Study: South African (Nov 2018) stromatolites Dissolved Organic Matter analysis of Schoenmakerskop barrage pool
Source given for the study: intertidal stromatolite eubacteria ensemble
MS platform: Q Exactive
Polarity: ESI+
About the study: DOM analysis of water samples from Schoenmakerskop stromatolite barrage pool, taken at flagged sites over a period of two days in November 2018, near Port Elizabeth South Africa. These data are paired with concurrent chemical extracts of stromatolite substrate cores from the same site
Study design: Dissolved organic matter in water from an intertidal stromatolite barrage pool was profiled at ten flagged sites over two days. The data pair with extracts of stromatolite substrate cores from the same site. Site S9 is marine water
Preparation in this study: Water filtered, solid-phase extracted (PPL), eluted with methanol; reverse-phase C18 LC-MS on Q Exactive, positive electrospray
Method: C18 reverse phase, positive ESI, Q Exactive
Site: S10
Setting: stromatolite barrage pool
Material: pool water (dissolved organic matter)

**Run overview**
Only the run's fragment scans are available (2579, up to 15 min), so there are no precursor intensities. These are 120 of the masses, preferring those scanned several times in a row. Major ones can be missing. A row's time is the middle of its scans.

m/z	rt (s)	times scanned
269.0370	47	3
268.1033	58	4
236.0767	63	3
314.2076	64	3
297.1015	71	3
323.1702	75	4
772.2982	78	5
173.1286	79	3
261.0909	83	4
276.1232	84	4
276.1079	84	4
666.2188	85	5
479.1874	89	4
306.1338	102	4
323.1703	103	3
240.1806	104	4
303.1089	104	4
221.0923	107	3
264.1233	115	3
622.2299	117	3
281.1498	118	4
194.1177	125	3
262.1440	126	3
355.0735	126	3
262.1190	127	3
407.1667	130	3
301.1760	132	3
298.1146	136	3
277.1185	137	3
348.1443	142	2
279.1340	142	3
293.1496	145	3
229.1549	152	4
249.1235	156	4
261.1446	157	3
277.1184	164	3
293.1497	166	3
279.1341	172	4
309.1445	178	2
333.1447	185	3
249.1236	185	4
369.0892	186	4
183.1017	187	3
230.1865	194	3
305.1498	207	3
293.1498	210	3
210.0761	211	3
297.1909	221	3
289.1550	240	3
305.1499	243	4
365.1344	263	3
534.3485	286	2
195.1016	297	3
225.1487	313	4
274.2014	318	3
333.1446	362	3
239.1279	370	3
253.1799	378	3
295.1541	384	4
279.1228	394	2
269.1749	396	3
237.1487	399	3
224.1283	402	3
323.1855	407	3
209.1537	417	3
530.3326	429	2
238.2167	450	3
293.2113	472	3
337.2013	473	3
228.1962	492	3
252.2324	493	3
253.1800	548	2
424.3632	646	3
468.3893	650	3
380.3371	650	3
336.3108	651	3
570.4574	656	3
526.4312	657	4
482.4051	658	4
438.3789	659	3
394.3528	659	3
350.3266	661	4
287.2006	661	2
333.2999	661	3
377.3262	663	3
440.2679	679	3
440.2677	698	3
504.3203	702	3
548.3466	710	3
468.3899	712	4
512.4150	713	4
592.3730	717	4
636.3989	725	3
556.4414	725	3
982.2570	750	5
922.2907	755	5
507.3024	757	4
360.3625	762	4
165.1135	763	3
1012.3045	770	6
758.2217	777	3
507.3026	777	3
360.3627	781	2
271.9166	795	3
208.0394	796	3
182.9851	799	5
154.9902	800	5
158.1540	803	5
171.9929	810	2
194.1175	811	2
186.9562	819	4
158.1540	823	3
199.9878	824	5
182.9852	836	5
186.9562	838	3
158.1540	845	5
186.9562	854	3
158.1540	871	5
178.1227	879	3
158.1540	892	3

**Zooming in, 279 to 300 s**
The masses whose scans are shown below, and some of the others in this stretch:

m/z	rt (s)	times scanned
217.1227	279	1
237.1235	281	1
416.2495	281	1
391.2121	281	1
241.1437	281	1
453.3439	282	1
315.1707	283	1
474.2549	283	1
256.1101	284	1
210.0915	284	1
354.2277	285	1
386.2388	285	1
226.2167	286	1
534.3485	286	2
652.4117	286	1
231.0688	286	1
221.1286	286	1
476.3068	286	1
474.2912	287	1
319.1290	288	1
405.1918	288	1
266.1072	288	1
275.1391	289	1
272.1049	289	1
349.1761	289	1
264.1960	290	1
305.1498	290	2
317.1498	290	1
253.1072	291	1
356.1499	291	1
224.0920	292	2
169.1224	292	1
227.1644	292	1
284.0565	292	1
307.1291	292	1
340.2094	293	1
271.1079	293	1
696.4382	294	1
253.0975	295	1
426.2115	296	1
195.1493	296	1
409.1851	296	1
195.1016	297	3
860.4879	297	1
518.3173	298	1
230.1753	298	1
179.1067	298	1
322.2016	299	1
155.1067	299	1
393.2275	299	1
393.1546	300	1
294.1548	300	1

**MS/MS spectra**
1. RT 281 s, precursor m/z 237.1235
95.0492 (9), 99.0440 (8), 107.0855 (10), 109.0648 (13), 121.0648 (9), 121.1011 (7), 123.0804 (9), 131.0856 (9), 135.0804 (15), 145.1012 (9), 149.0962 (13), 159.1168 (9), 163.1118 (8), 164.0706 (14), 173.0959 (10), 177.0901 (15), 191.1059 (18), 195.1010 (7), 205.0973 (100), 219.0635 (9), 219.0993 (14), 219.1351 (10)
C12H17N2O3+; most likely C12H16N2O3 as [M+H]+. No structure assigned.
Peaks:
205.0973 C11H13N2O2+ (CH4O lost)
195.1010 C11H15O3+ (CH2N2 lost)
177.0901 C11H13O2+ (CH4N2O lost)
164.0706 C9H10NO2+ (C3H7NO lost)
163.1118 C11H15O+ (CH2N2O2 lost)
149.0962 C10H13O+ (C2H4N2O2 lost)
145.1012 C11H13+ (CH4N2O3 lost)
135.0804 C9H11O+
131.0856 C10H11+
123.0804 C8H11O+
121.0648 C8H9O+
109.0648 C7H9O+
107.0855 C8H11+
99.0440 C5H7O2+
95.0492 C6H7O+

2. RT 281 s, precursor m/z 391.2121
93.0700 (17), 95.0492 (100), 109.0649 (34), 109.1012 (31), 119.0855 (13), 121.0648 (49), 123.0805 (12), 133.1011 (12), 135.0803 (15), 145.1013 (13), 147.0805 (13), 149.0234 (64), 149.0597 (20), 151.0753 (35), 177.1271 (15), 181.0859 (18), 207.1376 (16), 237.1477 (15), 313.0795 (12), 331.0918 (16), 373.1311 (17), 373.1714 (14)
C22H31O6+; most likely C22H30O6 as [M+H]+. No structure assigned.
Peaks:
237.1477 C14H21O3+
207.1376 C13H19O2+
181.0859 C10H13O3+
177.1271 C12H17O+
151.0753 C9H11O2+
149.0597 C9H9O2+
149.0234 C8H5O3+
147.0805 C10H11O+
145.1013 C11H13+
135.0803 C9H11O+
133.1011 C10H13+
123.0805 C8H11O+
121.0648 C8H9O+
119.0855 C9H11+
109.1012 C8H13+
109.0649 C7H9O+
95.0492 C6H7O+
93.0700 C7H9+

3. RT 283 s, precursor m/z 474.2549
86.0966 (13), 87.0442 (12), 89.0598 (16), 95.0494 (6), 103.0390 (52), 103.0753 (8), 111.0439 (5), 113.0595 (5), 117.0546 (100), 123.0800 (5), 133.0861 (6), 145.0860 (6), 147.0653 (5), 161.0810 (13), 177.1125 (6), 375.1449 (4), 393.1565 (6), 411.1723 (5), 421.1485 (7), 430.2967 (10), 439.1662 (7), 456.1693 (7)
[M+NH4]+ of C19H36O12; a weak lead is COC(=O)COCCOCCOCCOCCOCCOCCOCCOCC(=O)O or something close to it.
Ranked candidates for C19H36O12 [M+NH4]+:
COC(=O)COCCOCCOCCOCCOCCOCCOCCOCC(=O)O 0.21
not listed 0.79
Peaks:
177.1125 C8H17O4+
161.0810 C7H13O4+
147.0653 C6H11O4+
145.0860 C7H13O3+
133.0861 C6H13O3+
123.0800 C8H11O+
117.0546 C5H9O3+
113.0595 C6H9O2+
111.0439 C6H7O2+
103.0753 C5H11O2+
103.0390 C4H7O3+
95.0494 C6H7O+
89.0598 C4H9O2+
87.0442 C4H7O2+

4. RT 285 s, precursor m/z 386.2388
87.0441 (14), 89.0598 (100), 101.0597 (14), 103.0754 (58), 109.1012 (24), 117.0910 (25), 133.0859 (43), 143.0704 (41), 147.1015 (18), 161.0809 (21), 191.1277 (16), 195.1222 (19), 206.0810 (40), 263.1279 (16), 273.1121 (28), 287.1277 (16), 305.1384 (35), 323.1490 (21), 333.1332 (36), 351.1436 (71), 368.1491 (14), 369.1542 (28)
Best ion formula, uncertain: C16H36NO9+. A better scan would help confirm this.
Peaks:
206.0810 C11H12NO3+
195.1222 C8H19O5+
191.1277 C9H19O4+
161.0809 C7H13O4+
147.1015 C7H15O3+
143.0704 C7H11O3+
133.0859 C6H13O3+
117.0910 C6H13O2+
109.1012 C8H13+
103.0754 C5H11O2+
101.0597 C5H9O2+
89.0598 C4H9O2+
87.0441 C4H7O2+

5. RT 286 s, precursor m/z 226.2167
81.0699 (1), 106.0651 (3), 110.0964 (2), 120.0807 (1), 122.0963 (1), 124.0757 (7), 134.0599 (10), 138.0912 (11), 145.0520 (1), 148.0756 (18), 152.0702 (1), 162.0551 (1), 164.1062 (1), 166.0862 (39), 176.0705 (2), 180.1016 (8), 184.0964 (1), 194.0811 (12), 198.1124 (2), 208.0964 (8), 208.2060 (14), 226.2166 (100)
Best ion formula, uncertain: C14H28NO+. A better scan would help confirm this.

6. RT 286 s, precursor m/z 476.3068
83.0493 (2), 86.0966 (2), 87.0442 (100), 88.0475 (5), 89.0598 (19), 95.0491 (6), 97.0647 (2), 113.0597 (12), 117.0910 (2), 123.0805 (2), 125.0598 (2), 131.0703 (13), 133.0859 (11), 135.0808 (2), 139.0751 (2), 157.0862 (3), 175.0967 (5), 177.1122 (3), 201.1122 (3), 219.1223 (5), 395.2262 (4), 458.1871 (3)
Likely decaethylene glycol, OCCOCCOCCOCCOCCOCCOCCOCCOCCOCCO (C20H42O11, [M+NH4]+). Class: Organooxygen compounds.
Ranked candidates for C20H42O11 [M+NH4]+:
decaethylene glycol, OCCOCCOCCOCCOCCOCCOCCOCCOCCOCCO 0.72
COC(COCCOCCOCCOCCOCCOCCOCCOCCO)OC 0.03
not listed 0.25
Peaks:
219.1223 C10H19O5+
175.0967 C8H15O4+
133.0859 C6H13O3+ (piece *CCOCCOCCO)
131.0703 C6H11O3+
113.0597 C6H9O2+
95.0491 C6H7O+
89.0598 C4H9O2+ (piece *CCOCCO)
87.0442 C4H7O2+

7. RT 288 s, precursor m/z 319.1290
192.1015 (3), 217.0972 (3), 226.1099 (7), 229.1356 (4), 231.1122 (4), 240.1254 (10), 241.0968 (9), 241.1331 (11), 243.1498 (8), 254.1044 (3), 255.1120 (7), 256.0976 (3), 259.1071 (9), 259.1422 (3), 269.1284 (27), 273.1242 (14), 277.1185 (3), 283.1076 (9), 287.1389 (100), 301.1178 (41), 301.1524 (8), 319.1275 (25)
Best ion formula, uncertain: C16H19N2O5+.

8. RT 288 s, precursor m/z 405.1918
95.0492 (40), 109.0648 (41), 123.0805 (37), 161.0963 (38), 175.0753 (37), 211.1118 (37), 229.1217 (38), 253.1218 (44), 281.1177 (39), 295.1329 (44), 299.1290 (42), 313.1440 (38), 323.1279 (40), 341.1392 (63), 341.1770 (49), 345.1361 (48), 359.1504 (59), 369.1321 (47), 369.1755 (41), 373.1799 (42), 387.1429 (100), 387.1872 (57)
Reads as metal adduct ion.

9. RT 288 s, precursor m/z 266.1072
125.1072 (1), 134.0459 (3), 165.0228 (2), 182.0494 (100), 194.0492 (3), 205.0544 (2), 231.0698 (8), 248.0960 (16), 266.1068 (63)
Likely CSc1nc(NCC=C(C)CO)c2[nH]cnc2n1 (C11H15N5OS, [M+H]+).
Ranked candidates for C11H15N5OS [M+H]+:
CSc1nc(NCC=C(C)CO)c2[nH]cnc2n1 0.80
not listed 0.20
Peaks:
266.1068 precursor
248.0960 C11H14N5S+ (H2O lost)
231.0698 C11H11N4S+ (H2O + NH3 lost)
182.0494 C6H8N5S+ (piece *Nc1nc(SC)nc2nc[nH]c12)

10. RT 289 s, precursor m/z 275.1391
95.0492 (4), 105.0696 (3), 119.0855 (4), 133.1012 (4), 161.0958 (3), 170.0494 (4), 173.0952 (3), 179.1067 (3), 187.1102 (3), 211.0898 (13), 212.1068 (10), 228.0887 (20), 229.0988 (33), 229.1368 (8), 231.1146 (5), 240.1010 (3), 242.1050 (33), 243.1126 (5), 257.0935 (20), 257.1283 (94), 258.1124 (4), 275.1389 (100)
C15H19N2O3+; most likely C15H18N2O3 as [M+H]+. No structure assigned.
Peaks:
275.1389 precursor
258.1124 C15H16NO3+ (NH3 lost)
257.1283 C15H17N2O2+ (H2O lost)
243.1126 C14H15N2O2+ (CH4O lost)
242.1050 C14H14N2O2+•
228.0887 C13H12N2O2+•
212.1068 C14H14NO+ (CH5NO2 lost)
133.1012 C10H13+
119.0855 C9H11+

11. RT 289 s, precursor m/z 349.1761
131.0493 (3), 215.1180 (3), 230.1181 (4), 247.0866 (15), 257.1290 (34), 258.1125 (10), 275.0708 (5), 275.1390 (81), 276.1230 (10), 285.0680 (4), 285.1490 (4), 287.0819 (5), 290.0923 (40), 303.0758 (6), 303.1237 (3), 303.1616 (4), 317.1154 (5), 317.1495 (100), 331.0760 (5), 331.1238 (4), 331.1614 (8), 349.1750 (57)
Best ion formula, uncertain: C18H25N2O5+.
Peaks:
349.1750 precursor
317.1495 C17H21N2O4+ (CH4O lost)
276.1230 C15H18NO4+ (C3H7NO lost)
275.1390 C15H19N2O3+ (C3H6O2 lost)
258.1125 C15H16NO3+ (C3H9NO2 lost)
257.1290 C15H17N2O2+ (C3H8O3 lost)
247.0866 C16H11N2O+

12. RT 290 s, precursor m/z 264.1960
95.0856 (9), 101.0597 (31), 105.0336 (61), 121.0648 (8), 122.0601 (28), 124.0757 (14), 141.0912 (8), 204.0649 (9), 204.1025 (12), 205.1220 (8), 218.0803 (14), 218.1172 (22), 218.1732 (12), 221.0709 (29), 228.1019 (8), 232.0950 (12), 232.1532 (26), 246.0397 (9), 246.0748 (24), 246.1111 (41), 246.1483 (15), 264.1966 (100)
Best ion formula, uncertain: C16H26NO2+. A better scan would help confirm this.

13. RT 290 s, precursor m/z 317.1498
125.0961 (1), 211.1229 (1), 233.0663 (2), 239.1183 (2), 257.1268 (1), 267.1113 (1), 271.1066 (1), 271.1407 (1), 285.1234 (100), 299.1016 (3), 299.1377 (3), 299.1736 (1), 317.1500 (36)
C17H21N2O4+; most likely C17H20N2O4 as [M+H]+. No structure assigned.
Peaks:
317.1500 precursor
285.1234 C16H17N2O3+ (CH4O lost)

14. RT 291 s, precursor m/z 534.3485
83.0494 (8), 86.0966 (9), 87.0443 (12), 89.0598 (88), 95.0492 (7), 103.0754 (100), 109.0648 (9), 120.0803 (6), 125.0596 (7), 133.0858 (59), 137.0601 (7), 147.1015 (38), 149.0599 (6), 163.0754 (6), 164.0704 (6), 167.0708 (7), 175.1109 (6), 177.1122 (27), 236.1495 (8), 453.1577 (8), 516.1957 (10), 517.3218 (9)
Likely COCCOCCOCCOCCOCCOCCOCCOCCOCCOCCOCCO (C23H48O12, [M+NH4]+). Class: Organooxygen compounds.
Ranked candidates for C23H48O12 [M+NH4]+:
COCCOCCOCCOCCOCCOCCOCCOCCOCCOCCOCCO 0.73
not listed 0.27
Peaks:
517.3218 C23H49O12+ (NH3 lost)
236.1495 C10H22NO5+
177.1122 C8H17O4+
175.1109 C12H15O+
167.0708 C9H11O3+
164.0704 C9H10NO2+
163.0754 C10H11O2+
149.0599 C9H9O2+
147.1015 C7H15O3+ (piece *CCOCCOCCOC)
137.0601 C8H9O2+
133.0858 C6H13O3+
125.0596 C7H9O2+
109.0648 C7H9O+
103.0754 C5H11O2+ (piece *CCOCCOC)
95.0492 C6H7O+
89.0598 C4H9O2+
87.0443 C4H7O2+
83.0494 C5H7O+

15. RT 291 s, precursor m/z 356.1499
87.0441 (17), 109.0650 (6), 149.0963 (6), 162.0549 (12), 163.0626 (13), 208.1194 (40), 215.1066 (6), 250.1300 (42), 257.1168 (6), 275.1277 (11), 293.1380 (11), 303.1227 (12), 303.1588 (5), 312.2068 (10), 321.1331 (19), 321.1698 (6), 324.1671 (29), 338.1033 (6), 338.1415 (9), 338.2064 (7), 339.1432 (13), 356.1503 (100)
Best ion formula, uncertain: C20H22NO5+. This ion alone may not settle the call.

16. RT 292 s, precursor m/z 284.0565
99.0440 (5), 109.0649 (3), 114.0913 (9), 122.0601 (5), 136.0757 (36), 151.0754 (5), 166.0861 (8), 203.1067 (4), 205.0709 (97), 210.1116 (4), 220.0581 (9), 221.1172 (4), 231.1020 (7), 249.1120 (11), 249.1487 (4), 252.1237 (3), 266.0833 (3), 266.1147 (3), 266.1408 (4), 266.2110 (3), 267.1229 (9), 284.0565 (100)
[M+H]+ of C10H12F3NO3S; best candidate, uncertain: Cc1c(OCC(F)(F)F)ccnc1CS(C)(=O)=O. A better scan would help confirm this.
Ranked candidates for C10H12F3NO3S [M+H]+:
Cc1c(OCC(F)(F)F)ccnc1CS(C)(=O)=O 0.51
Cc1c(OCC(F)(F)F)ccnc1CS(=O)CO 0.07
not listed 0.42
Peaks:
284.0565 precursor
220.0581 C9H9F3NO2+ (CH4OS lost)
205.0709 C9H10F3NO+•
166.0861 C9H12NO2+
151.0754 C9H11O2+
136.0757 C8H10NO+
122.0601 C7H8NO+
114.0913 C6H12NO+
99.0440 C5H7O2+

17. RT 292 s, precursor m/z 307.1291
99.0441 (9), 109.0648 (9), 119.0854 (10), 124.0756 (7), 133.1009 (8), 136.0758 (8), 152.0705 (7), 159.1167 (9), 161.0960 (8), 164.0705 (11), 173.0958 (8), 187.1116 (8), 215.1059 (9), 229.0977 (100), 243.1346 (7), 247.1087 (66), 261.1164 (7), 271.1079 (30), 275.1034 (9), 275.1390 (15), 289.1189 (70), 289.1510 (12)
C15H19N2O5+; most likely C15H18N2O5 as [M+H]+. No structure assigned.
Peaks:
289.1189 C15H17N2O4+ (H2O lost)
275.1034 C14H15N2O4+ (CH4O lost)
271.1079 C15H15N2O3+ (2 H2O lost)
229.0977 C13H13N2O2+ (C2H6O3 lost)
215.1059 C14H15O2+ (CH4N2O3 lost)
187.1116 C13H15O+
173.0958 C12H13O+
164.0705 C9H10NO2+
161.0960 C11H13O+
159.1167 C12H15+
152.0705 C8H10NO2+
136.0758 C8H10NO+
133.1009 C10H13+
124.0756 C7H10NO+
119.0854 C9H11+
109.0648 C7H9O+
99.0441 C5H7O2+

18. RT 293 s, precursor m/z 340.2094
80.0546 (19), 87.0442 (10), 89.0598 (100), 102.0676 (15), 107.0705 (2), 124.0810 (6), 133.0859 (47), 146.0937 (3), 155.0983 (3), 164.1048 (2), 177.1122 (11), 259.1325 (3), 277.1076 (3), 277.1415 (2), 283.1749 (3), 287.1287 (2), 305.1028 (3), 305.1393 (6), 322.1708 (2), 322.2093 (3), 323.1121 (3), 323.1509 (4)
Low-mass fragments fit 133.0859 C6H13O3+, 89.0598 C4H9O2+, 87.0442 C4H7O2+.

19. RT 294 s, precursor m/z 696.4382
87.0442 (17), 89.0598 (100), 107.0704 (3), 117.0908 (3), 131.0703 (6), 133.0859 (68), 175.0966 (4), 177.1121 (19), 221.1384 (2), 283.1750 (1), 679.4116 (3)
Likely HO-PEG15-OH, OCCOCCOCCOCCOCCOCCOCCOCCOCCOCCOCCOCCOCCOCCOCCO (C30H62O16, [M+NH4]+). Class: Organooxygen compounds.
Ranked candidates for C30H62O16 [M+NH4]+:
HO-PEG15-OH, OCCOCCOCCOCCOCCOCCOCCOCCOCCOCCOCCOCCOCCOCCOCCO 0.89
not listed 0.11
Peaks:
177.1121 C8H17O4+ (piece *CCOCCOCCOCCO)
133.0859 C6H13O3+ (piece *CCOCCOCCO)
131.0703 C6H11O3+
89.0598 C4H9O2+ (piece *CCOCCO)
87.0442 C4H7O2+

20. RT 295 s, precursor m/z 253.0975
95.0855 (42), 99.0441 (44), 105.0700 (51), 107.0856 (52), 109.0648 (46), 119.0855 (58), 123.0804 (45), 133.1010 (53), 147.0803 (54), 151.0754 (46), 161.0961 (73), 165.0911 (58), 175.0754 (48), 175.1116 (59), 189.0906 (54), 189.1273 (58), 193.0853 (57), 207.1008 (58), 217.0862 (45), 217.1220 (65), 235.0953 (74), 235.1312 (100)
Ion formula C15H13N2O2+; adduct and structure open. A better scan would help confirm this.

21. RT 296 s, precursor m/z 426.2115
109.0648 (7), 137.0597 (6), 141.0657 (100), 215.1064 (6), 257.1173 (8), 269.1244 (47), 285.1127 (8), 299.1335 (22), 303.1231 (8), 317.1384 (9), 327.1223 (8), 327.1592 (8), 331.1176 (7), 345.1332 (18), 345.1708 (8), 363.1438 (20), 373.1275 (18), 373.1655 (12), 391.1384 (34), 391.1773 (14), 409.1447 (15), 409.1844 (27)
Neutral losses: NH3 to 409.1844. Low-mass fragments fit 141.0657 C6H9N2O2+, 137.0597 C8H9O2+, 109.0648 C7H9O+.

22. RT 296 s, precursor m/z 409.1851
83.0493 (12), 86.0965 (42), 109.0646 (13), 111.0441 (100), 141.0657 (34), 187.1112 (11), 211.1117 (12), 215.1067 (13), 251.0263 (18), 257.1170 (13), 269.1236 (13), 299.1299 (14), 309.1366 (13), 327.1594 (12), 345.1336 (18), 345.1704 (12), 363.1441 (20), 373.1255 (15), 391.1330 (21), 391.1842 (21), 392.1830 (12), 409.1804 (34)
Neutral losses: C2H6O to 363.1441. Low-mass fragments fit 141.0657 C6H9N2O2+, 111.0441 C6H7O2+, 109.0646 C7H9O+, 86.0965 C5H12N+, 83.0493 C5H7O+.

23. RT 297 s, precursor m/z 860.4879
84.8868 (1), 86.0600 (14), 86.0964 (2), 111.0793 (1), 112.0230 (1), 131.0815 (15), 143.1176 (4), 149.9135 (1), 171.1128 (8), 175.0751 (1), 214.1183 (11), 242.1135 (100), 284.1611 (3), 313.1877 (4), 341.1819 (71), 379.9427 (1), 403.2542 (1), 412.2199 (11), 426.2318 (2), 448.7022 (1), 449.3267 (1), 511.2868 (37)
Low-mass fragments fit 171.1128 C8H15N2O2+, 131.0815 C5H11N2O2+, 86.0600 C4H8NO+.

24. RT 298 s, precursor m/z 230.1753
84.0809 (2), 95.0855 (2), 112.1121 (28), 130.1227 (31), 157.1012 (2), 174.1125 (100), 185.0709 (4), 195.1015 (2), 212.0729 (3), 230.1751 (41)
Likely Icaridin, CCC(C)OC(=O)N1CCCCC1CCO (C12H23NO3, [M+H]+). Class: Piperidines.
Ranked candidates for C12H23NO3 [M+H]+:
Icaridin, CCC(C)OC(=O)N1CCCCC1CCO 0.81
not listed 0.19
Peaks:
230.1751 precursor
174.1125 C8H16NO3+ (piece *OC(=O)N1CCCCC1CCO)
130.1227 C7H16NO+ (piece *N1CCCCC1CCO)
112.1121 C7H14N+

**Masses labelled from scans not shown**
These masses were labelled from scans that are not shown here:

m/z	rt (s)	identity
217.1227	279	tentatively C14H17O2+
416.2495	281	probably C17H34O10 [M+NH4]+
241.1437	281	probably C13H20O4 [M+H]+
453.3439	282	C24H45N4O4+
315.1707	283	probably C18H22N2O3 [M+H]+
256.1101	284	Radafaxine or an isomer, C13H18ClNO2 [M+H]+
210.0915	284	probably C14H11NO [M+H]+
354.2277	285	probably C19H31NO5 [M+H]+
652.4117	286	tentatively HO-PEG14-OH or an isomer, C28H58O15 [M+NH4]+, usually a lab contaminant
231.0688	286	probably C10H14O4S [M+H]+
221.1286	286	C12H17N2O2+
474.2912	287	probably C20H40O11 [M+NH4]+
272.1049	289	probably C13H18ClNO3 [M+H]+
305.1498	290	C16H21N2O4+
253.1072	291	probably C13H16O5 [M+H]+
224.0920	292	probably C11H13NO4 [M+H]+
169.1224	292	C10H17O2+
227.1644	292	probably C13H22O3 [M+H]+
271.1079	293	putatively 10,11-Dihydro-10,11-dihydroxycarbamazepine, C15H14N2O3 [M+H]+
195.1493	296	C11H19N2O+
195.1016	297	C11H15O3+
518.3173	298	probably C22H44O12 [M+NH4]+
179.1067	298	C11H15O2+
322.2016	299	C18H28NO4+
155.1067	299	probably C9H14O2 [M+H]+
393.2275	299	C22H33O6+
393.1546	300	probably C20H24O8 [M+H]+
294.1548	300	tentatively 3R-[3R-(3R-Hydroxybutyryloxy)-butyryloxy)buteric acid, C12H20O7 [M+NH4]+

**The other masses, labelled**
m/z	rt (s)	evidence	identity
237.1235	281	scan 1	probably C12H16N2O3 [M+H]+
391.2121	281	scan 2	probably C22H30O6 [M+H]+
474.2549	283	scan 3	tentatively COC(=O)COCCOCCOCCOCCOCCOCCOCCOCC(=O)O or an isomer, C19H36O12 [M+NH4]+, usually a lab contaminant
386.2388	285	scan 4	tentatively C16H36NO9+
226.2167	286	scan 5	tentatively C14H28NO+
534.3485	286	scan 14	likely COCCOCCOCCOCCOCCOCCOCCOCCOCCOCCOCCO, C23H48O12 [M+NH4]+, usually a lab contaminant
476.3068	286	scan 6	likely decaethylene glycol, C20H42O11 [M+NH4]+, usually a lab contaminant
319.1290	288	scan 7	tentatively C16H19N2O5+
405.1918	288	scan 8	probably a metal adduct ion
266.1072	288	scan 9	likely CSc1nc(NCC=C(C)CO)c2[nH]cnc2n1, C11H15N5OS [M+H]+
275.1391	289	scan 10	probably C15H18N2O3 [M+H]+
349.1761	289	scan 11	tentatively C18H25N2O5+
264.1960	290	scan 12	tentatively C16H26NO2+
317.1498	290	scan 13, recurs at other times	probably C17H20N2O4 [M+H]+ (perhaps background, or a peak's tail)
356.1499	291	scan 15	tentatively C20H22NO5+
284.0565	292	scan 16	tentatively Cc1c(OCC(F)(F)F)ccnc1CS(C)(=O)=O, C10H12F3NO3S [M+H]+
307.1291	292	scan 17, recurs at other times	probably C15H18N2O5 [M+H]+ (perhaps background, or a peak's tail)
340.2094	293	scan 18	unassigned
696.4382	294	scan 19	likely HO-PEG15-OH, C30H62O16 [M+NH4]+, usually a lab contaminant
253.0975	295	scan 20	probably C15H13N2O2+
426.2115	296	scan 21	unassigned
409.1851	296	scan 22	unassigned
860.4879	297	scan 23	unassigned
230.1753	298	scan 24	likely Icaridin, C12H23NO3 [M+H]+